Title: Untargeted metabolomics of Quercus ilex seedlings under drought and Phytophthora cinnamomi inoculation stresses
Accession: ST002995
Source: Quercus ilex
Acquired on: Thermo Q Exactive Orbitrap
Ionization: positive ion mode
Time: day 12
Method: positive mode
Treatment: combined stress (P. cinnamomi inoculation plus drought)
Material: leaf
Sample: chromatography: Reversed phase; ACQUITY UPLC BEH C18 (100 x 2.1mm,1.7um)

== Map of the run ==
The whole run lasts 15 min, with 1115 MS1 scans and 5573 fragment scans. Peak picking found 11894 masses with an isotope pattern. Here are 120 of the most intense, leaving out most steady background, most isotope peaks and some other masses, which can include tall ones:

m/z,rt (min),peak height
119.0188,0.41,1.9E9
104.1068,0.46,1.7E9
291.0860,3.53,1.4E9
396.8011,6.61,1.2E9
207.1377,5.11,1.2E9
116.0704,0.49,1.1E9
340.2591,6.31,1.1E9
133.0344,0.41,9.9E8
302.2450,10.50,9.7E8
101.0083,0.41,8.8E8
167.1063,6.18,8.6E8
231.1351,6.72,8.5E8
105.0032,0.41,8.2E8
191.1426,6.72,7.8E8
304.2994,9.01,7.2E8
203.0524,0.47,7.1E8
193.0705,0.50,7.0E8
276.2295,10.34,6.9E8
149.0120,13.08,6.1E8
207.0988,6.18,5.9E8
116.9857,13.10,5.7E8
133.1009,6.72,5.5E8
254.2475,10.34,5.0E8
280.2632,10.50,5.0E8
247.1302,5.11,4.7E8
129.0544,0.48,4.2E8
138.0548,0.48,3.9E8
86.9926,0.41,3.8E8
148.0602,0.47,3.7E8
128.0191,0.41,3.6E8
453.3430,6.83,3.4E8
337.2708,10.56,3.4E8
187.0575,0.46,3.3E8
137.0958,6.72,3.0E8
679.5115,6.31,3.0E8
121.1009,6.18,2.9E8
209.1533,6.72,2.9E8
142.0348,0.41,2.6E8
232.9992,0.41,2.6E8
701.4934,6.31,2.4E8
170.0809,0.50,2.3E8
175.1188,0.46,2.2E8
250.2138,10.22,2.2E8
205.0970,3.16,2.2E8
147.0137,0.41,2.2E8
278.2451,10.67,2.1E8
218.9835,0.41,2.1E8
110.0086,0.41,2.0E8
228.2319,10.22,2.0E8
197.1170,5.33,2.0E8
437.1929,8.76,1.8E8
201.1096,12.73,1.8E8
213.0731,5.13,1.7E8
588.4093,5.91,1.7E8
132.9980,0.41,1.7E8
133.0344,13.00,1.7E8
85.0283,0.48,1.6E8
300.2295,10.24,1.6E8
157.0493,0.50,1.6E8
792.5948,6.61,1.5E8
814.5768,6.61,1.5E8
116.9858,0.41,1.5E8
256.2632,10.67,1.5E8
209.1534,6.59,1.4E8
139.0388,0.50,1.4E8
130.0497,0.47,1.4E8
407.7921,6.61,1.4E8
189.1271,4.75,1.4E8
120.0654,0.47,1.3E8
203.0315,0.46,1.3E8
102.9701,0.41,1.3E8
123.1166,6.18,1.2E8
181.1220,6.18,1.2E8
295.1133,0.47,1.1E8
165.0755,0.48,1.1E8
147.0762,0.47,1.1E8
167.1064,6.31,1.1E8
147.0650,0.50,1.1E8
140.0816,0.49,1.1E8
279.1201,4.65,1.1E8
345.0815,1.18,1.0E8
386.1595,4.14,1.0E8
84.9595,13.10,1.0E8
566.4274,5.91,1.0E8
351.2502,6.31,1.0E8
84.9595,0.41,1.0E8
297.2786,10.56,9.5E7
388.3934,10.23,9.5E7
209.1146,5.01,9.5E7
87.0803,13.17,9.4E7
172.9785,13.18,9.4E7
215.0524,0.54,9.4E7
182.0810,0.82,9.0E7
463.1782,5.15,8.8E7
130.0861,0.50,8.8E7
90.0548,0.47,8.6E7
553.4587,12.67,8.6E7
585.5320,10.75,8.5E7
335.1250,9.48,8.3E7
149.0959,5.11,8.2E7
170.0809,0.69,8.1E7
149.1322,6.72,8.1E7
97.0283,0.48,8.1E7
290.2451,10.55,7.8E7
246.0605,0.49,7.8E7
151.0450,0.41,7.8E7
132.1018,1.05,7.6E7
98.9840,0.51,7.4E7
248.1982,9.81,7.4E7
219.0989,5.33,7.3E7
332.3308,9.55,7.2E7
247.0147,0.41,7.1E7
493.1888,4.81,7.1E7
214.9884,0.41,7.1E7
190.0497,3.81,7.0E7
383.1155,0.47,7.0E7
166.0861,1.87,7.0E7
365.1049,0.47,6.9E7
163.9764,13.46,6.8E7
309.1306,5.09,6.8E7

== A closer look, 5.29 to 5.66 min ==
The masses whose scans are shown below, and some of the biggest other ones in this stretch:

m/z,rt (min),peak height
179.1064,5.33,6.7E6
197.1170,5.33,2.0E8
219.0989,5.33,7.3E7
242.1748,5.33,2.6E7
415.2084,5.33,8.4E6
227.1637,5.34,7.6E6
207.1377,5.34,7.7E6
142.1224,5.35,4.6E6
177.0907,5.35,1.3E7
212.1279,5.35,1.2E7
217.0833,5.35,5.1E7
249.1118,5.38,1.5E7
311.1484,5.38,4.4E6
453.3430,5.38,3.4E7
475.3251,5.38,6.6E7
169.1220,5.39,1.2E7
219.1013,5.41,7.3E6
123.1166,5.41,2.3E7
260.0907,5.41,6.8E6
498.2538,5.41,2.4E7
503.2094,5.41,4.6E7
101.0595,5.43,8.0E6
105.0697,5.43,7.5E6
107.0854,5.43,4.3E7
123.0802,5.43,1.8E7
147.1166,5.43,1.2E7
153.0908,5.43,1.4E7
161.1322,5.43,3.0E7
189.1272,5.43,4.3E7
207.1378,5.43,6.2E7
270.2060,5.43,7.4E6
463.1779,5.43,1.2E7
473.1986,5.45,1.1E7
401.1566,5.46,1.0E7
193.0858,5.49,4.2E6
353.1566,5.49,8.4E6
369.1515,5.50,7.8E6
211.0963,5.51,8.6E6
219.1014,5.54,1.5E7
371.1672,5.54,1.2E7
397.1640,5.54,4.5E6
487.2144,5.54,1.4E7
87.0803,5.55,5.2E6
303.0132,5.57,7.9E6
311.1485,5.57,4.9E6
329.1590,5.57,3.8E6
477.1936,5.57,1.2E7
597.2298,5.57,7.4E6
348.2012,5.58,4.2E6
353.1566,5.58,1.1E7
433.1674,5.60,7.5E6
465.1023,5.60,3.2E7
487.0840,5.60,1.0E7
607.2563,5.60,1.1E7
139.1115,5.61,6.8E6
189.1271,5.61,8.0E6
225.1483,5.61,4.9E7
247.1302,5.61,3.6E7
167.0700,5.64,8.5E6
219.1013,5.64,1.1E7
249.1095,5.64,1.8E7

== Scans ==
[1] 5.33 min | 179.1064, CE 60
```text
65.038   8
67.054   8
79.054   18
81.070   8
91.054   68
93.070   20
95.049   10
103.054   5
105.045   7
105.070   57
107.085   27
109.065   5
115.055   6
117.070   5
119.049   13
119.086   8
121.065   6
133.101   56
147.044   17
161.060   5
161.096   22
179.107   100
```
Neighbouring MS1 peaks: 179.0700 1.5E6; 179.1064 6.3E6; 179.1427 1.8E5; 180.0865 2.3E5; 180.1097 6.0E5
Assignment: Composition C11H15O2+; not identified further. (p = 1.00).
Assigned peaks: 179.107: precursor; 161.096: C11H13O+; 133.101: C10H13+; 121.065: C8H9O+; 119.086: C9H11+; 119.049: C8H7O+; 117.070: C9H9+; 115.055: C9H7+; 109.065: C7H9O+; 107.085: C8H11+; 105.070: C8H9+; 103.054: C8H7+; 95.049: C6H7O+; 93.070: C7H9+; 91.054: C7H7+; 81.070: C6H9+; 79.054: C6H7+; 67.054: C5H7+; 65.038: C5H5+

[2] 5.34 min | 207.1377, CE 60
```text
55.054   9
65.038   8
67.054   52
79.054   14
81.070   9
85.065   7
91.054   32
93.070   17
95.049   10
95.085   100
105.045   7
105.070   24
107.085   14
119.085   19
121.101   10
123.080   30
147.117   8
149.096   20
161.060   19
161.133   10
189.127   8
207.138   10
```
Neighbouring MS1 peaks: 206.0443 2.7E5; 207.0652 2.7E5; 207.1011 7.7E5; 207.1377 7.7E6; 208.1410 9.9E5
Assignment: Composition C13H19O2+; not identified further. (p = 1.00).
Assigned peaks: 207.138: precursor; 189.127: C13H17O+; 161.133: C12H17+; 149.096: C10H13O+; 147.117: C11H15+; 123.080: C8H11O+; 121.101: C9H13+; 119.085: C9H11+; 107.085: C8H11+; 105.070: C8H9+; 95.085: C7H11+; 95.049: C6H7O+; 93.070: C7H9+; 91.054: C7H7+; 85.065: C5H9O+; 81.070: C6H9+; 79.054: C6H7+; 67.054: C5H7+; 65.038: C5H5+; 55.054: C4H7+
Ranked candidates for C13H18O2 [M+H]+: 4-Oxo-b-ionone, CC(=O)C=CC1=C(C)C(=O)CCC1(C)C 0.08; 3,5,5-trimethyl-4-[(E)-3-oxobut-1-enyl]cyclohex-2-en-1-one, CC(=O)C=CC1C(C)=CC(=O)CC1(C)C 0.05; other 0.87

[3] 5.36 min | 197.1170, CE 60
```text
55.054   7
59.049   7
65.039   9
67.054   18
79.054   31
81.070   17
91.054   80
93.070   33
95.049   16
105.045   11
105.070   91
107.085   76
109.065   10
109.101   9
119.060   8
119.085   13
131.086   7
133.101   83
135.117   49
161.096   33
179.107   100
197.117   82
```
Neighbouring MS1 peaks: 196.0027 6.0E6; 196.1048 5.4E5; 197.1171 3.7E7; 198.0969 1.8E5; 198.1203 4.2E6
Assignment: [M+H]+, C11H16O3, CC1(C)CC(O)CC2(C)OC(=O)C=C12, Loliolide [level 2].
Assigned peaks: 197.117: precursor; 179.107: C11H15O2+; 161.096: C11H13O+; 135.117: C10H15+; 133.101: C10H13+; 131.086: C10H11+; 119.085: C9H11+; 109.101: C8H13+; 109.065: C7H9O+; 107.085: C8H11+; 105.070: C8H9+; 95.049: C6H7O+; 93.070: C7H9+; 91.054: C7H7+; 81.070: C6H9+; 79.054: C6H7+

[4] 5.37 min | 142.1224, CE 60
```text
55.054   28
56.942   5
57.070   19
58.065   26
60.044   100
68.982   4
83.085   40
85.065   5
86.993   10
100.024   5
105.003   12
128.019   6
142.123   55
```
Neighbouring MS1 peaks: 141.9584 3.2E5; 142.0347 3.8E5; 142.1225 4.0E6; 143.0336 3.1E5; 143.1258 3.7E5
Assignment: C8H16NO+; most likely C8H15NO as [M+H]+. No structure assigned. (p = 0.85).
Assigned peaks: 142.123: precursor; 85.065: C5H9O+; 83.085: C6H11+; 60.044: C2H6NO+; 58.065: C3H8N+; 57.070: C4H9+; 55.054: C4H7+
Ranked candidates for C8H15NO [M+H]+: N-Cyclohexylacetamide, CC(=O)NC1CCCCC1 0.47; other 0.53

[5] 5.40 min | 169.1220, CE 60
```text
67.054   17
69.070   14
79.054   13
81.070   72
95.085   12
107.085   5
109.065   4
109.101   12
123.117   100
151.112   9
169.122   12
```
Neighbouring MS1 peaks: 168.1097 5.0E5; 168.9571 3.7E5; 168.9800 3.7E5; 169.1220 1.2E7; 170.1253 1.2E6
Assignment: Composition C10H17O2+; not identified further. (p = 1.00).
Assigned peaks: 169.122: precursor; 151.112: C10H15O+; 123.117: C9H15+; 109.101: C8H13+; 109.065: C7H9O+; 107.085: C8H11+; 95.085: C7H11+; 81.070: C6H9+; 79.054: C6H7+; 69.070: C5H9+; 67.054: C5H7+

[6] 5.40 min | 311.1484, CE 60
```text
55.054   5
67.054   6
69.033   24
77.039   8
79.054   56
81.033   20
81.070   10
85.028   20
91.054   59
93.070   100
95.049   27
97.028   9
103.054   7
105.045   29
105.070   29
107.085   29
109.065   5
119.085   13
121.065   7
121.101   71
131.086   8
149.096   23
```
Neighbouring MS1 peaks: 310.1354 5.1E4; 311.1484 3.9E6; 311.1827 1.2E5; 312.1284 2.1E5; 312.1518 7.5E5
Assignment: Composition C16H23O6+; not identified further. (p = 0.99).
Assigned peaks: 149.096: C10H13O+; 131.086: C10H11+; 121.101: C9H13+; 121.065: C8H9O+; 119.085: C9H11+; 109.065: C7H9O+; 107.085: C8H11+; 105.070: C8H9+; 103.054: C8H7+; 97.028: C5H5O2+; 95.049: C6H7O+; 93.070: C7H9+; 91.054: C7H7+; 85.028: C4H5O2+; 81.070: C6H9+; 81.033: C5H5O+; 79.054: C6H7+; 77.039: C6H5+; 69.033: C4H5O+; 67.054: C5H7+; 55.054: C4H7+

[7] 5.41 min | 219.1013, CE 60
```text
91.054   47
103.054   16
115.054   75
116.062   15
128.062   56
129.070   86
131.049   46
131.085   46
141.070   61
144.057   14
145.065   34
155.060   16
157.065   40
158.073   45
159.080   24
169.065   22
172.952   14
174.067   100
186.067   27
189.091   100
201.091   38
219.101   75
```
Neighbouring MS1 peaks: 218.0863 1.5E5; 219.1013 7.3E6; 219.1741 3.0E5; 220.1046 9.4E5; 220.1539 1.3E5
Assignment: Composition C13H15O3+; not identified further. (p = 1.00).
Assigned peaks: 219.101: precursor; 201.091: C13H13O2+; 189.091: C12H13O2+; 186.067: C12H10O2+•; 174.067: C11H10O2+•; 169.065: C12H9O+; 159.080: C11H11O+; 158.073: C11H10O+•; 157.065: C11H9O+; 145.065: C10H9O+; 144.057: C10H8O+•; 141.070: C11H9+; 131.085: C10H11+; 131.049: C9H7O+; 129.070: C10H9+; 128.062: C10H8+•; 116.062: C9H8+•; 115.054: C9H7+; 103.054: C8H7+; 91.054: C7H7+

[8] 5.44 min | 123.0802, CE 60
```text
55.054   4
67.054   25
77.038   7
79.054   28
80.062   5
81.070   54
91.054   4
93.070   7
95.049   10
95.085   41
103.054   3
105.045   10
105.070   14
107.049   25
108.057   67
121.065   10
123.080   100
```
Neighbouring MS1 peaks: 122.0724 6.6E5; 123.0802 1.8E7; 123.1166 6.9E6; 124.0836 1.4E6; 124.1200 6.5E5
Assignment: Composition C8H11O+; not identified further. (p = 1.00).
Assigned peaks: 123.080: precursor; 108.057: C7H8O+•; 107.049: C7H7O+; 105.070: C8H9+; 95.085: C7H11+; 95.049: C6H7O+; 93.070: C7H9+; 91.054: C7H7+; 81.070: C6H9+; 79.054: C6H7+; 77.038: C6H5+; 67.054: C5H7+; 55.054: C4H7+

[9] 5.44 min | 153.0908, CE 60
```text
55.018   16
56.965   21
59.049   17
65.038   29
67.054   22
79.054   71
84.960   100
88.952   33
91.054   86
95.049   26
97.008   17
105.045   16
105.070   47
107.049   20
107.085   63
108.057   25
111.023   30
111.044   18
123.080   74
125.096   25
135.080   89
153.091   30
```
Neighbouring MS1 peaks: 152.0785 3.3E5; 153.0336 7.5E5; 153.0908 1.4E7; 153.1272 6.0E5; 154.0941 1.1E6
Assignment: C9H13O2+; most likely C9H12O2 as [M+H]+. No structure assigned. (p = 0.77).
Assigned peaks: 153.091: precursor; 135.080: C9H11O+; 125.096: C8H13O+; 123.080: C8H11O+; 111.044: C6H7O2+; 108.057: C7H8O+•; 107.085: C8H11+; 107.049: C7H7O+; 105.070: C8H9+; 95.049: C6H7O+; 91.054: C7H7+; 79.054: C6H7+; 67.054: C5H7+; 65.038: C5H5+; 59.049: C3H7O+; 55.018: C3H3O+

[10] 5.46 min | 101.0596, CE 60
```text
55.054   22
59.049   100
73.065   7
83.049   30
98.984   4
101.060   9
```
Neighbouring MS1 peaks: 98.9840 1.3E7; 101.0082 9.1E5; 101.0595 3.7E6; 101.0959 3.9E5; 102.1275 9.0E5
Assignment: Composition C5H9O2+; not identified further. (p = 1.00).
Assigned peaks: 101.060: precursor; 83.049: C5H7O+; 73.065: C4H9O+; 59.049: C3H7O+; 55.054: C4H7+

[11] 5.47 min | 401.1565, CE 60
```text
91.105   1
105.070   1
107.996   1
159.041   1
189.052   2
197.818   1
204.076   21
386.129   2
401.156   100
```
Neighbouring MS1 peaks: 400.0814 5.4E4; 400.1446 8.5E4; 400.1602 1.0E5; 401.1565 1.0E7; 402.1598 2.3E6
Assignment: C20H26NaO7+; most likely C20H26O7 as [M+Na]+. No structure assigned. (p = 0.92).
Assigned peaks: 401.156: precursor; 204.076: C10H13NaO3+•; 189.052: C9H10NaO3+; 159.041: C8H8NaO2+; 105.070: C8H9+
Ranked candidates for C20H26O7 [M+Na]+: 4,7,9,9'-Tetrahydroxy-3,3'-dimethoxy-8-O-4'-neolignan, COc1cc(C(O)C(CO)Oc2ccc(CCCO)cc2OC)ccc1O 0.48; other 0.52

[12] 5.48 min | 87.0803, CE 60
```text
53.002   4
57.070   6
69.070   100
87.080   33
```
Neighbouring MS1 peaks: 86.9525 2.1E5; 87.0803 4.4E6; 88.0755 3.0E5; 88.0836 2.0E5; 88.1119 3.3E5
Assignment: C5H11O+; most likely C5H10O as [M+H]+. No structure assigned. (p = 0.99).
Assigned peaks: 87.080: precursor; 69.070: C5H9+; 57.070: C4H9+
Ranked candidates for C5H10O [M+H]+: Cyclopentanol, OC1CCCC1 0.25; 2-Methyltetrahydrofuran, CC1CCCO1 0.05; Isoprenol, C=C(C)CCO 0.04; Tetrahydropyran, C1CCOCC1 0.03; other 0.63

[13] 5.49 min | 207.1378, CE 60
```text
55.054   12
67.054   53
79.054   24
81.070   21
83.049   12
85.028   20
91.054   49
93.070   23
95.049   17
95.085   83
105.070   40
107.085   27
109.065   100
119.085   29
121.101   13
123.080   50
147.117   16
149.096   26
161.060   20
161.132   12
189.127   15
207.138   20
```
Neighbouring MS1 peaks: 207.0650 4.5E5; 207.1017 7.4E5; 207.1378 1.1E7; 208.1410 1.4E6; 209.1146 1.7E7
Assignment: Composition C13H19O2+; not identified further. (p = 1.00).
Assigned peaks: 207.138: precursor; 189.127: C13H17O+; 161.132: C12H17+; 149.096: C10H13O+; 147.117: C11H15+; 123.080: C8H11O+; 121.101: C9H13+; 119.085: C9H11+; 109.065: C7H9O+; 107.085: C8H11+; 105.070: C8H9+; 95.085: C7H11+; 95.049: C6H7O+; 93.070: C7H9+; 91.054: C7H7+; 85.028: C4H5O2+; 83.049: C5H7O+; 81.070: C6H9+; 79.054: C6H7+; 67.054: C5H7+; 55.054: C4H7+
Ranked candidates for C13H18O2 [M+H]+: 4-Oxo-b-ionone, CC(=O)C=CC1=C(C)C(=O)CCC1(C)C 0.07; 3,5,5-trimethyl-4-[(E)-3-oxobut-1-enyl]cyclohex-2-en-1-one, CC(=O)C=CC1C(C)=CC(=O)CC1(C)C 0.05; other 0.88

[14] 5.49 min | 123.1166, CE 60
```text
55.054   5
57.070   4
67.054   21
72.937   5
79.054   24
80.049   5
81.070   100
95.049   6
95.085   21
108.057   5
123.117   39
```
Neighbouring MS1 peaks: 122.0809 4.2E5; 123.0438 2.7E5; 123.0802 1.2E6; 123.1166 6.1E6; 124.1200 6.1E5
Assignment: Composition C9H15+; not identified further. (p = 1.00).
Assigned peaks: 123.117: precursor; 95.085: C7H11+; 81.070: C6H9+; 79.054: C6H7+; 67.054: C5H7+; 57.070: C4H9+; 55.054: C4H7+

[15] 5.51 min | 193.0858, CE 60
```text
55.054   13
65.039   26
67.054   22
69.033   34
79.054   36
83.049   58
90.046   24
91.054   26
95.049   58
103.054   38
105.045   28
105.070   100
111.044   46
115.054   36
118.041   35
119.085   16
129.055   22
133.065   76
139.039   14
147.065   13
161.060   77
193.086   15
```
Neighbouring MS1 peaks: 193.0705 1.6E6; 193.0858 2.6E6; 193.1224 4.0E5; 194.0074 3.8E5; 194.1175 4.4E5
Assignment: Composition C11H13O3+; not identified further. (p = 1.00).
Assigned peaks: 193.086: precursor; 161.060: C10H9O2+; 139.039: C7H7O3+; 133.065: C9H9O+; 129.055: C6H9O3+; 119.085: C9H11+; 118.041: C8H6O+•; 115.054: C9H7+; 111.044: C6H7O2+; 105.070: C8H9+; 103.054: C8H7+; 95.049: C6H7O+; 91.054: C7H7+; 90.046: C7H6+•; 83.049: C5H7O+; 79.054: C6H7+; 69.033: C4H5O+; 67.054: C5H7+; 65.039: C5H5+; 55.054: C4H7+

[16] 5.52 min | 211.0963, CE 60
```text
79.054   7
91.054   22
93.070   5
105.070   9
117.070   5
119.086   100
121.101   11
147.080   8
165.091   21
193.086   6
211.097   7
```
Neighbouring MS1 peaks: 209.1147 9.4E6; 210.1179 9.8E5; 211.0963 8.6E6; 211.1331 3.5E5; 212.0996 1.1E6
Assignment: C11H15O4+; most likely C11H14O4 as [M+H]+. No structure assigned. (p = 0.96).
Assigned peaks: 211.097: precursor; 193.086: C11H13O3+; 165.091: C10H13O2+; 147.080: C10H11O+; 121.101: C9H13+; 119.086: C9H11+; 117.070: C9H9+; 105.070: C8H9+; 93.070: C7H9+; 91.054: C7H7+; 79.054: C6H7+

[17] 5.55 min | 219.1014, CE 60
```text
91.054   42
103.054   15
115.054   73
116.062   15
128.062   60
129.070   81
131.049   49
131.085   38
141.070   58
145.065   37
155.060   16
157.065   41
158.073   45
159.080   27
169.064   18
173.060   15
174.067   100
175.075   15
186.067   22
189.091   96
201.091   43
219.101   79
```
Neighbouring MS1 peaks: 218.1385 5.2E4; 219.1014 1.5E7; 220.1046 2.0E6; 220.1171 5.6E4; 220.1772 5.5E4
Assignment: Composition C13H15O3+; not identified further. (p = 1.00).
Assigned peaks: 219.101: precursor; 201.091: C13H13O2+; 189.091: C12H13O2+; 186.067: C12H10O2+•; 175.075: C11H11O2+; 174.067: C11H10O2+•; 173.060: C11H9O2+; 169.064: C12H9O+; 159.080: C11H11O+; 158.073: C11H10O+•; 157.065: C11H9O+; 145.065: C10H9O+; 141.070: C11H9+; 131.085: C10H11+; 131.049: C9H7O+; 129.070: C10H9+; 128.062: C10H8+•; 116.062: C9H8+•; 115.054: C9H7+; 103.054: C8H7+; 91.054: C7H7+

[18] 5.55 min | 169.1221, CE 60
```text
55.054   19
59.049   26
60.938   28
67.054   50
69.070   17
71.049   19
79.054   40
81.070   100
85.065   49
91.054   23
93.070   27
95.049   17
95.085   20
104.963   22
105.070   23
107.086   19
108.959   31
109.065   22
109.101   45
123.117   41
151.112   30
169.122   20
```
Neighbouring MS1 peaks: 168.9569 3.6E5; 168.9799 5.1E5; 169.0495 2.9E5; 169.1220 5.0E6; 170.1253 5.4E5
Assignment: Composition C10H17O2+; not identified further. (p = 1.00).
Assigned peaks: 169.122: precursor; 151.112: C10H15O+; 123.117: C9H15+; 109.101: C8H13+; 109.065: C7H9O+; 107.086: C8H11+; 105.070: C8H9+; 95.085: C7H11+; 95.049: C6H7O+; 93.070: C7H9+; 91.054: C7H7+; 85.065: C5H9O+; 81.070: C6H9+; 79.054: C6H7+; 71.049: C4H7O+; 69.070: C5H9+; 67.054: C5H7+; 59.049: C3H7O+; 55.054: C4H7+

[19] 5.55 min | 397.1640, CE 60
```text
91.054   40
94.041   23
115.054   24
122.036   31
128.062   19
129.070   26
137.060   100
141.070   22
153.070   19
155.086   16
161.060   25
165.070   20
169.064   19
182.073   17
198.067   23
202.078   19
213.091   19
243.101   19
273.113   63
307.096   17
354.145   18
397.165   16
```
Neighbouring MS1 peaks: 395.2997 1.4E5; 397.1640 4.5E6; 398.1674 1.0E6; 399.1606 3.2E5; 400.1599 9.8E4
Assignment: Ion formula probably C23H25O6+. (p = 0.60).
Assigned peaks: 397.165: precursor; 354.145: C21H22O5+•; 307.096: C19H15O4+; 243.101: C15H15O3+; 213.091: C14H13O2+; 202.078: C16H10+•; 198.067: C13H10O2+•; 182.073: C13H10O+•; 169.064: C12H9O+; 165.070: C13H9+; 161.060: C10H9O2+; 155.086: C12H11+; 153.070: C12H9+; 141.070: C11H9+; 137.060: C8H9O2+; 129.070: C10H9+; 128.062: C10H8+•; 122.036: C7H6O2+•; 115.054: C9H7+; 94.041: C6H6O+•; 91.054: C7H7+

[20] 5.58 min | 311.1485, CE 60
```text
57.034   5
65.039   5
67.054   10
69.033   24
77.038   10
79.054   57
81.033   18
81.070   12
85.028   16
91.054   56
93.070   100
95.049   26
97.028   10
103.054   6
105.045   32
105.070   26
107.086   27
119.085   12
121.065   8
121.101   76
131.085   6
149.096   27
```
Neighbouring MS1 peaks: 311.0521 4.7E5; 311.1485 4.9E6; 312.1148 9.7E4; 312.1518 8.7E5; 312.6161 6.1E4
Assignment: Composition C16H23O6+; not identified further. (p = 0.99).
Assigned peaks: 149.096: C10H13O+; 131.085: C10H11+; 121.101: C9H13+; 121.065: C8H9O+; 119.085: C9H11+; 107.086: C8H11+; 105.070: C8H9+; 103.054: C8H7+; 97.028: C5H5O2+; 95.049: C6H7O+; 93.070: C7H9+; 91.054: C7H7+; 85.028: C4H5O2+; 81.070: C6H9+; 81.033: C5H5O+; 79.054: C6H7+; 77.038: C6H5+; 69.033: C4H5O+; 67.054: C5H7+; 65.039: C5H5+; 57.034: C3H5O+

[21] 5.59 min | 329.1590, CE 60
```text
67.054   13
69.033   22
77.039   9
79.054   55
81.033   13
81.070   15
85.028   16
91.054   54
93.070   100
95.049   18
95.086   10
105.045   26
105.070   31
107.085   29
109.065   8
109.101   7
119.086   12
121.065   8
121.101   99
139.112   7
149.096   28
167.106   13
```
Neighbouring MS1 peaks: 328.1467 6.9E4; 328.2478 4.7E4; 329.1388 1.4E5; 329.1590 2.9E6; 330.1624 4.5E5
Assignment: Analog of [(2S,3R,4S,5S,6R)-3,4,5-trihydroxy-6-(hydroxymethyl)oxan-2-yl] (2E,6E)-8-hydroxy-2,6-dimethylocta-2,6-dienoate (CC(=CCO)CCC=C(C)C(=O)OC1OC(CO)C(O)C(O)C1O); mass difference -18.0106, -H2O. That gives C16H25O7+. The formula is firmer than the structure.
Assigned peaks: 167.106: C10H15O2+; 149.096: C10H13O+; 139.112: C9H15O+; 121.101: C9H13+; 119.086: C9H11+; 109.101: C8H13+; 107.085: C8H11+; 105.070: C8H9+; 95.086: C7H11+; 95.049: C6H7O+; 93.070: C7H9+; 91.054: C7H7+; 85.028: C4H5O2+; 81.070: C6H9+; 81.033: C5H5O+; 79.054: C6H7+; 77.039: C6H5+

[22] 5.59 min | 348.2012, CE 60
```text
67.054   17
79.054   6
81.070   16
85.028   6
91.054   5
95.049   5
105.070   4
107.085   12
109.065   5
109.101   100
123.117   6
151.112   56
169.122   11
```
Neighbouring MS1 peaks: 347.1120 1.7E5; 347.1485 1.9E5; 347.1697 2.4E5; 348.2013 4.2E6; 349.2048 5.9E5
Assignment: C16H30NO7+; most likely C16H26O7 as [M+NH4]+. No structure assigned. (p = 0.96).
Assigned peaks: 169.122: C10H17O2+; 151.112: C10H15O+; 123.117: C9H15+; 109.101: C8H13+; 109.065: C7H9O+; 107.085: C8H11+; 105.070: C8H9+; 95.049: C6H7O+; 91.054: C7H7+; 85.028: C4H5O2+; 81.070: C6H9+; 79.054: C6H7+; 67.054: C5H7+

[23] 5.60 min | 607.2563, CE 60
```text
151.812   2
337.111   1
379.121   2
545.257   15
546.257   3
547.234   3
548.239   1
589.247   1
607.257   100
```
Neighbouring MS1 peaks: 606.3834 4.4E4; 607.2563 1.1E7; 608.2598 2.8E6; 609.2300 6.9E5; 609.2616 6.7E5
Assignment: Ion formula probably C25H44NaO15+. (p = 0.69).
Assigned peaks: 607.257: precursor; 589.247: C25H42NaO14+; 547.234: C23H40NaO13+; 545.257: C24H42NaO12+; 379.121: C13H24NaO11+; 337.111: C11H22NaO10+

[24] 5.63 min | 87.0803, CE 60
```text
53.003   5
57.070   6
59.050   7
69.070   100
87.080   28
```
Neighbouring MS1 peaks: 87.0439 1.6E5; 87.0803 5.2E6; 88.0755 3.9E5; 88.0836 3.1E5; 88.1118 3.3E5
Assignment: C5H11O+; most likely C5H10O as [M+H]+. No structure assigned. (p = 0.99).
Assigned peaks: 87.080: precursor; 69.070: C5H9+; 59.050: C3H7O+; 57.070: C4H9+
Ranked candidates for C5H10O [M+H]+: Cyclopentanol, OC1CCCC1 0.25; 2-Methyltetrahydrofuran, CC1CCCO1 0.05; Isoprenol, C=C(C)CCO 0.04; Tetrahydropyran, C1CCOCC1 0.03; other 0.63

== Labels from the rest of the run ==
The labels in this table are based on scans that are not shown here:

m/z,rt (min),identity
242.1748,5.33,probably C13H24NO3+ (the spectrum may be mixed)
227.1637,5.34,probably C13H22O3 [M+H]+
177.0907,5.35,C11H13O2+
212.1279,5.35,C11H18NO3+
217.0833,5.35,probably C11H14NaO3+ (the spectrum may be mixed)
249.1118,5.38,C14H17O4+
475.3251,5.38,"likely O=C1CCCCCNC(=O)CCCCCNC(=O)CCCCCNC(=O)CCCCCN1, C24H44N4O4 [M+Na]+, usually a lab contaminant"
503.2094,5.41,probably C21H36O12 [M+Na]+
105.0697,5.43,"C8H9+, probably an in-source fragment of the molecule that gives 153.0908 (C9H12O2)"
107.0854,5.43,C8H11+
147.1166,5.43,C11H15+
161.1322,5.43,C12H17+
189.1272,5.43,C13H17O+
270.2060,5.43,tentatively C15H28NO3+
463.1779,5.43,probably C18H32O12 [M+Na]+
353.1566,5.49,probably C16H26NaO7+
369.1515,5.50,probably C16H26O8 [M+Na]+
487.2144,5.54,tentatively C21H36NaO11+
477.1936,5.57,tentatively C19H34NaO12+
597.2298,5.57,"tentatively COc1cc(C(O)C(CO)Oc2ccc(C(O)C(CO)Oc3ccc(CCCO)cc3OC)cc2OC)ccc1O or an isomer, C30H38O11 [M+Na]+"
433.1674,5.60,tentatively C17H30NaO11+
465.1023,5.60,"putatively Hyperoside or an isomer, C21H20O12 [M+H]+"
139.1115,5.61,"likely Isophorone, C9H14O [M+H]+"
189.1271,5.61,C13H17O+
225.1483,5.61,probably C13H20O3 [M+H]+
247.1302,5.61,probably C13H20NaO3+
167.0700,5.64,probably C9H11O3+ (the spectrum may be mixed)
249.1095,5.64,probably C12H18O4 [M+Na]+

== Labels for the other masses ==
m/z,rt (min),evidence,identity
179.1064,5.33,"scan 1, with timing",probably [M+H-H2O]+ of the molecule that gives 197.1170 (putatively Loliolide)
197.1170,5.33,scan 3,"putatively Loliolide, C11H16O3 [M+H]+"
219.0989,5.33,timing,probably [M+Na]+ of the molecule that gives 197.1170 (putatively Loliolide)
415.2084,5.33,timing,probably [2M+Na]+ of the molecule that gives 197.1170 (putatively Loliolide)
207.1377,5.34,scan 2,C13H19O2+
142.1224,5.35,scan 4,probably C8H15NO [M+H]+
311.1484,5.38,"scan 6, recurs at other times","C16H23O6+ (perhaps background, or a peak's tail)"
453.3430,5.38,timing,"probably [M+H]+ of the molecule that gives 475.3251 (likely O=C1CCCCCNC(=O)CCCCCNC(=O)CCCCCNC(=O)CCCCCN1), usually a lab contaminant"
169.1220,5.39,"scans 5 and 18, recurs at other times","C10H17O2+ (perhaps background, or a peak's tail)"
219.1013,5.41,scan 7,C13H15O3+
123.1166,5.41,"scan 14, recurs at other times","C9H15+ (perhaps background, or a peak's tail)"
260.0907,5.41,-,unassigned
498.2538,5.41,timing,probably [M+NH4]+ of the molecule that gives 503.2094 (C21H36O12)
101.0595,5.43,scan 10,C5H9O2+
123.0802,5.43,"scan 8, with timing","C8H11O+, probably an in-source fragment of the molecule that gives 153.0908 (C9H12O2)"
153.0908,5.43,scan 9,probably C9H12O2 [M+H]+
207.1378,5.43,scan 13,C13H19O2+
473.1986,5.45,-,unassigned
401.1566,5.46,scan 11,probably C20H26O7 [M+Na]+
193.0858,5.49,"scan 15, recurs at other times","C11H13O3+ (perhaps background, or a peak's tail)"
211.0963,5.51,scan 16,probably C11H14O4 [M+H]+
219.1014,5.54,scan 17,C13H15O3+
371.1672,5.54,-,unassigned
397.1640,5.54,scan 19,tentatively C23H25O6+
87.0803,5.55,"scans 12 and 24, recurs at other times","probably C5H10O [M+H]+ (perhaps background, or a peak's tail)"
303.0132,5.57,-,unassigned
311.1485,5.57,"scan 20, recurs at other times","C16H23O6+ (perhaps background, or a peak's tail)"
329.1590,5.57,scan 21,C16H25O7+
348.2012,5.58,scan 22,probably C16H26O7 [M+NH4]+
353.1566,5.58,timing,probably [M+Na]+ of the molecule that gives 348.2012 (C16H26O7)
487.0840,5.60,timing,probably [M+Na]+ of the molecule that gives 465.1023 (putatively Hyperoside or an isomer)
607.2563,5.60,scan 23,tentatively C25H44NaO15+
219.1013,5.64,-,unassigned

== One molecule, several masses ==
- At 5.33 min, 4 masses probably come from one molecule, putatively Loliolide (C11H16O3): 197.1170 [M+H]+, 219.0989 [M+Na]+, 179.1064 [M+H-H2O]+ and 415.2084 [2M+Na]+.
- At 5.38 min, 2 masses probably come from one molecule, likely O=C1CCCCCNC(=O)CCCCCNC(=O)CCCCCNC(=O)CCCCCN1 (C24H44N4O4), usually a lab contaminant: 475.3251 [M+Na]+ and 453.3430 [M+H]+.
- At 5.41 min, 2 masses probably come from one molecule, C21H36O12: 503.2094 [M+Na]+ and 498.2538 [M+NH4]+.
- At 5.43 min, 3 masses probably come from one molecule, C9H12O2: 153.0908 [M+H]+, 105.0697 fragment and 123.0802 fragment.
- At 5.58 min, 2 masses probably come from one molecule, C16H26O7: 348.2012 [M+NH4]+ and 353.1566 [M+Na]+.
- At 5.60 min, 2 masses probably come from one molecule, putatively Hyperoside or an isomer (C21H20O12): 465.1023 [M+H]+ and 487.0840 [M+Na]+.